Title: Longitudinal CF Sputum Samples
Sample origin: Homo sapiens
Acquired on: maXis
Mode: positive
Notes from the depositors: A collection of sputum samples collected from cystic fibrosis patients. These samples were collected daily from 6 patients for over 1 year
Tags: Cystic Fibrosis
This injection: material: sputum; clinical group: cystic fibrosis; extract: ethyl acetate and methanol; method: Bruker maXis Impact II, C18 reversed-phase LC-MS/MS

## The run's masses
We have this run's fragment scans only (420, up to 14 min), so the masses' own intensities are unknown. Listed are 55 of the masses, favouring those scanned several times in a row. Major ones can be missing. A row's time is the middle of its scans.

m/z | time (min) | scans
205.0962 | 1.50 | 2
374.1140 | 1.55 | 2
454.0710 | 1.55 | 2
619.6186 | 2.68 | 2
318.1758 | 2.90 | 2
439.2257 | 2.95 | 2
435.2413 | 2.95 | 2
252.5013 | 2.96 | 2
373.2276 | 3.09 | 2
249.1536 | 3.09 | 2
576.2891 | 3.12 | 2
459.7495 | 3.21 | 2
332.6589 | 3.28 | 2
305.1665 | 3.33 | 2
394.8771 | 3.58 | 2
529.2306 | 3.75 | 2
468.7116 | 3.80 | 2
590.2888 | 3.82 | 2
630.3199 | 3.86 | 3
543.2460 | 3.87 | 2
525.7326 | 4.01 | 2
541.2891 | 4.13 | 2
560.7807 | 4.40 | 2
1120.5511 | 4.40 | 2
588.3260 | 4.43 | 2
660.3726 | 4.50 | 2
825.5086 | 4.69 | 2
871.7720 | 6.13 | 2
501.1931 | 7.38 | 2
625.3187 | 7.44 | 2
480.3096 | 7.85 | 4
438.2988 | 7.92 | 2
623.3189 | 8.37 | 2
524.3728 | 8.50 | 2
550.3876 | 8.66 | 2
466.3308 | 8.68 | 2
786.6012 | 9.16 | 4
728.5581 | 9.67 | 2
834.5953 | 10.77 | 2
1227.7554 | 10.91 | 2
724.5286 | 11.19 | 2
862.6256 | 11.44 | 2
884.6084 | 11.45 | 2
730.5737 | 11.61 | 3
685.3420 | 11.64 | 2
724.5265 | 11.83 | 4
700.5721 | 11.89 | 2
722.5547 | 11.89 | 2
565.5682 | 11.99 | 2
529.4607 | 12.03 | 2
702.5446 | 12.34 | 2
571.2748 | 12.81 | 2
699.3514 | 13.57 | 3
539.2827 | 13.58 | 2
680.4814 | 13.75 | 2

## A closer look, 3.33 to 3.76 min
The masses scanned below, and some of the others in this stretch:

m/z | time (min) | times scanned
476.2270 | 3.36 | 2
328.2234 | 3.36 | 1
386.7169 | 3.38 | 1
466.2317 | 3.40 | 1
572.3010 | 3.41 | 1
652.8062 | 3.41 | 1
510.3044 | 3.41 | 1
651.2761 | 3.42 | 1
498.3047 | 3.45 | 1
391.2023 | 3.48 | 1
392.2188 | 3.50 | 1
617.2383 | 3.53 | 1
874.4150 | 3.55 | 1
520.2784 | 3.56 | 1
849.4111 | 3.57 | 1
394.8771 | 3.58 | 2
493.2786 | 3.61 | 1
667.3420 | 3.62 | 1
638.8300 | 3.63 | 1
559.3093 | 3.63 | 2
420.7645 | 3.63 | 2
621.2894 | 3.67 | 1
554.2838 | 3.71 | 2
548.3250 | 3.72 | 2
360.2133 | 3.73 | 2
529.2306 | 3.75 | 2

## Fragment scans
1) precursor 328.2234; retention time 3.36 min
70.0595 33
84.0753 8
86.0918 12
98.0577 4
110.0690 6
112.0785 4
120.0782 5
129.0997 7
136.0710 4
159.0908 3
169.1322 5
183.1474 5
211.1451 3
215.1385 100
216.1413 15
Tentatively Ile-Pro-Val, CCC(C)C(N)C(=O)N1CCCC1C(=O)NC(C(=O)O)C(C)C or a related isomer (C16H29N3O4, [M+H]+). (p = 0.52).
Chance of each structure for C16H29N3O4 [M+H]+: 0.27 Ile-Pro-Val, CCC(C)C(N)C(=O)N1CCCC1C(=O)NC(C(=O)O)C(C)C; 0.13 Leu-Pro-Val, CC(C)CC(N)C(=O)N1CCCC1C(=O)NC(C(=O)O)C(C)C; 0.60 not listed
Assigned peaks: 215.1385 C10H19N2O3+; 183.1474 C10H19N2O+; 169.1322 C9H17N2O+

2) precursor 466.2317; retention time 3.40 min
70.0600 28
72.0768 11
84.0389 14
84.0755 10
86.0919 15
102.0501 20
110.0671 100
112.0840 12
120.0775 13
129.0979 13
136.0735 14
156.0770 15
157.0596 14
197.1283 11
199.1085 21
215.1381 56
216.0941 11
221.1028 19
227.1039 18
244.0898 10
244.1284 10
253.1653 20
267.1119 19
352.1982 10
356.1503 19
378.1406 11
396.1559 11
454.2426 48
Tentative composition C21H32N5O7+. This scan alone may not settle the call.

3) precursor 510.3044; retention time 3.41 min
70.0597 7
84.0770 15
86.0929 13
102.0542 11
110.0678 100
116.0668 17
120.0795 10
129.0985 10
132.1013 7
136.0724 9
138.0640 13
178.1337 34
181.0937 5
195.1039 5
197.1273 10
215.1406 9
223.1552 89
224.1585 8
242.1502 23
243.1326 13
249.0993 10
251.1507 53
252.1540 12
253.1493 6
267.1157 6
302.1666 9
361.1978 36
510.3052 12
Ion C23H40N7O6+, likely [M+H]+ of C23H39N7O6; structure open. This scan alone may not settle the call. (p = 0.70).
Assigned peaks: 510.3052 C23H40N7O6+ (precursor); 253.1493 C8H21N4O5+; 223.1552 C11H19N4O+; 197.1273 C10H17N2O2+; 178.1337 C10H16N3+; 132.1013 C6H14NO2+; 102.0542 C4H8NO2+

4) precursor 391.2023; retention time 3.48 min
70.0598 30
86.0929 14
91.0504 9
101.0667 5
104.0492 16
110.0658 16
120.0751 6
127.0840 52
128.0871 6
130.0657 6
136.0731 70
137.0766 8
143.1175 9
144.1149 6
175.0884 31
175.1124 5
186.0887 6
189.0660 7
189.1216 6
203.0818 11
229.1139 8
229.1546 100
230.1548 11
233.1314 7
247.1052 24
Ion C16H31N4O5S+, likely [M+H]+ of C16H30N4O5S; structure open. This scan alone may not settle the call. (p = 0.80).
Assigned peaks: 247.1052 C13H15N2O3+; 233.1314 C10H21N2O2S+; 229.1546 C11H21N2O3+; 203.0818 C11H11N2O2+; 189.1216 C8H17N2O3+; 189.0660 C10H9N2O2+; 175.0884 C7H15N2OS+; 143.1175 C7H15N2O+; 130.0657 C9H8N+; 104.0492 C7H6N+; 91.0504 C2H7N2O2+

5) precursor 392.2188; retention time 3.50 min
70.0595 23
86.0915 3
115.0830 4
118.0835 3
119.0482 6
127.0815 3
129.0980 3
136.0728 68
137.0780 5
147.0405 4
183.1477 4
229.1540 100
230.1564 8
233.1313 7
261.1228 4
Tentatively Tyr-Pro-Ile, CCC(C)C(NC(=O)C1CCCN1C(=O)C(N)Cc1ccc(O)cc1)C(=O)O or a related isomer (C20H29N3O5, [M+H]+). (p = 0.52).
Chance of each structure for C20H29N3O5 [M+H]+: 0.11 Tyr-Pro-Ile, CCC(C)C(NC(=O)C1CCCN1C(=O)C(N)Cc1ccc(O)cc1)C(=O)O; 0.09 Tyr-Pro-Leu, CC(C)CC(NC(=O)C1CCCN1C(=O)C(N)Cc1ccc(O)cc1)C(=O)O; 0.80 not listed
Assigned peaks: 261.1228 C14H17N2O3+; 233.1313 C18H17+; 229.1540 C11H21N2O3+; 183.1477 C10H19N2O+; 119.0482 C8H7O+

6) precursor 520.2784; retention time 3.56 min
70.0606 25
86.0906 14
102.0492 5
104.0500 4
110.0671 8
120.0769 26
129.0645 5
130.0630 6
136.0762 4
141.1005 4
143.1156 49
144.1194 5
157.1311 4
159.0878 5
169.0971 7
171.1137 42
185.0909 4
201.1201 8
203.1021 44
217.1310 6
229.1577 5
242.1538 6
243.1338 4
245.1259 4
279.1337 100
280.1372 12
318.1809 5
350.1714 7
Ion C25H38N5O7+, likely [M+H]+ of C25H37N5O7; structure open. (p = 0.72).
Assigned peaks: 318.1809 C17H24N3O3+; 279.1337 C14H19N2O4+; 243.1338 C11H19N2O4+; 242.1538 C16H20NO+; 229.1577 C16H21O+; 203.1021 C8H15N2O4+; 185.0909 C8H13N2O3+; 169.0971 C8H13N2O2+; 159.0878 C5H11N4O2+; 129.0645 C5H9N2O2+

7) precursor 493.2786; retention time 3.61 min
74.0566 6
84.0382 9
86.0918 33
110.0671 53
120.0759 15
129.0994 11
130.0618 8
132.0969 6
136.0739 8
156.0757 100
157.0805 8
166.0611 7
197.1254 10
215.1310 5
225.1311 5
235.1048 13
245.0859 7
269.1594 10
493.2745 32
Tentative composition C23H37N6O6+. (p = 0.54).
Assigned peaks: 493.2745 C23H37N6O6+ (precursor); 269.1594 C12H21N4O3+; 245.0859 C8H13N4O5+; 197.1254 C8H15N5O+•; 166.0611 C7H8N3O2+; 156.0757 C6H10N3O2+

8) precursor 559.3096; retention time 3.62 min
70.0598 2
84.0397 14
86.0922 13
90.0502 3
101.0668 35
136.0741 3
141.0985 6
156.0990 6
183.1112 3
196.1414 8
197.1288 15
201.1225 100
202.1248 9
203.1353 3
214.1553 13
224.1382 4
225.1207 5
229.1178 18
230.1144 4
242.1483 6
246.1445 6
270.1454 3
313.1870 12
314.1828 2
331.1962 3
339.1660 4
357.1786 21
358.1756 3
Ion C24H43N6O9+, likely [M+H]+ of C24H42N6O9; structure open. (p = 0.79).
Chance of each structure for C24H42N6O9 [M+H]+: 0.10 CC(C)CC(NC(=O)C(N)CC(=O)O)C(=O)NC(CCC(N)=O)C(=O)NC(CC(C)C)C(=O)NC(C)C(=O)O (in silico); 0.90 not listed
Assigned peaks: 357.1786 C17H27NO7+•; 246.1445 C10H20N3O4+; 242.1483 C11H20N3O3+; 224.1382 C11H18N3O2+; 201.1225 C9H17N2O3+; 197.1288 C10H17N2O2+

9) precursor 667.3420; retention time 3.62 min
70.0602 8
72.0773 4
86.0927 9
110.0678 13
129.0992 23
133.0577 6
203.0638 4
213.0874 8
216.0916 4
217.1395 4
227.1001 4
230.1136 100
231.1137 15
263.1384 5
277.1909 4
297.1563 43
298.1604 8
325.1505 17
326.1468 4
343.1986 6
Tentative composition C29H47N8O10+. (p = 0.54).
Assigned peaks: 277.1909 C16H25N2O2+; 263.1384 C14H19N2O3+

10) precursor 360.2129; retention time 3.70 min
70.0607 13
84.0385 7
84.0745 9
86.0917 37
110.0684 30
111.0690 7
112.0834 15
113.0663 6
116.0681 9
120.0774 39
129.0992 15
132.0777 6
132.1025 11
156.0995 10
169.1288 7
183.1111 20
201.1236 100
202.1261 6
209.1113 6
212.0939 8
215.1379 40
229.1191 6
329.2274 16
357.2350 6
Ion C16H30N3O6+, likely [M+H]+ of C16H29N3O6; structure open. (p = 0.93). Class: Polypeptides. This scan alone may not settle the call.
Chance of each structure for C16H29N3O6 [M+H]+: 0.10 Asp-Ile-Ile, CCC(C)C(NC(=O)C(NC(=O)C(N)CC(=O)O)C(C)CC)C(=O)O; 0.07 Asp-Leu-Ile, CCC(C)C(NC(=O)C(CC(C)C)NC(=O)C(N)CC(=O)O)C(=O)O; 0.07 Asp-Leu-Leu, CC(C)CC(NC(=O)C(CC(C)C)NC(=O)C(N)CC(=O)O)C(=O)O; 0.07 Asp-Ile-Leu, CCC(C)C(NC(=O)C(N)CC(=O)O)C(=O)NC(CC(C)C)C(=O)O; 0.69 not listed
Assigned peaks: 215.1379 C10H19N2O3+; 209.1113 C7H17N2O5+; 201.1236 C9H17N2O3+; 183.1111 C9H15N2O2+; 132.1025 C6H14NO2+

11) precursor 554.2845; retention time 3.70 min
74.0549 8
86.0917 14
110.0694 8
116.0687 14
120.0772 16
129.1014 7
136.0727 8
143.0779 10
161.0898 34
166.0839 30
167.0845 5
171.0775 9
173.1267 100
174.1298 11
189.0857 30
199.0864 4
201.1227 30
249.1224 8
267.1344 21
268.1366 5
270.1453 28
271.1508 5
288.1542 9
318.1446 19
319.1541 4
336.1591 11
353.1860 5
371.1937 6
Ion C25H40N5O9+, likely [M+H]+ of C25H39N5O9; structure open. (p = 0.88).
Chance of each structure for C25H39N5O9 [M+H]+: 0.07 CC(C)CC(NC(=O)C(N)CO)C(=O)NC(CO)C(=O)NC(C(=O)NC(Cc1ccccc1)C(=O)O)C(C)O (in silico); 0.04 CCC(C)C(NC(=O)C(N)CO)C(=O)NC(CO)C(=O)NC(C(=O)NC(Cc1ccccc1)C(=O)O)C(C)O (in silico); 0.89 not listed
Assigned peaks: 371.1937 C21H27N2O4+; 319.1541 C18H23O5+; 318.1446 C16H20N3O4+; 288.1542 C12H22N3O5+; 267.1344 C13H19N2O4+; 249.1224 C13H17N2O3+; 201.1227 C9H17N2O3+; 199.0864 C12H11N2O+; 189.0857 C7H13N2O4+; 173.1267 C8H17N2O2+

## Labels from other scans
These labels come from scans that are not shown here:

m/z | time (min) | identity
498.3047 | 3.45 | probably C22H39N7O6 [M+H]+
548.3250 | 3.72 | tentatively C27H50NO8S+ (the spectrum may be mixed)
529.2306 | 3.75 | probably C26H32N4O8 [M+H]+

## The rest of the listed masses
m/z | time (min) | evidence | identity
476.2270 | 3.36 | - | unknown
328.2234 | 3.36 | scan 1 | tentatively Ile-Pro-Val or an isomer, C16H29N3O4 [M+H]+
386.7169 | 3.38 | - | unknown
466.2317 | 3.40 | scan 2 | tentatively C21H32N5O7+
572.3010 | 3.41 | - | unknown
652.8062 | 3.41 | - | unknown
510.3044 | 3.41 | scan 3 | probably C23H39N7O6 [M+H]+
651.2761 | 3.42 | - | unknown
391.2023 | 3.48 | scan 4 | probably C16H30N4O5S [M+H]+
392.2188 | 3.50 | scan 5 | tentatively Tyr-Pro-Ile or an isomer, C20H29N3O5 [M+H]+
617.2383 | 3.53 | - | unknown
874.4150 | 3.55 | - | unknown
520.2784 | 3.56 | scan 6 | probably C25H37N5O7 [M+H]+
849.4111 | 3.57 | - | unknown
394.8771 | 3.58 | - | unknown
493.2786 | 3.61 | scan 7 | tentatively C23H37N6O6+
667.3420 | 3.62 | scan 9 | tentatively C29H47N8O10+
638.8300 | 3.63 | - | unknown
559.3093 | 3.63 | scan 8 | probably C24H42N6O9 [M+H]+
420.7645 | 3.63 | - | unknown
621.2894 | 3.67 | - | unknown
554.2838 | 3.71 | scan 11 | probably C25H39N5O9 [M+H]+
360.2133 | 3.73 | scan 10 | probably C16H29N3O6 [M+H]+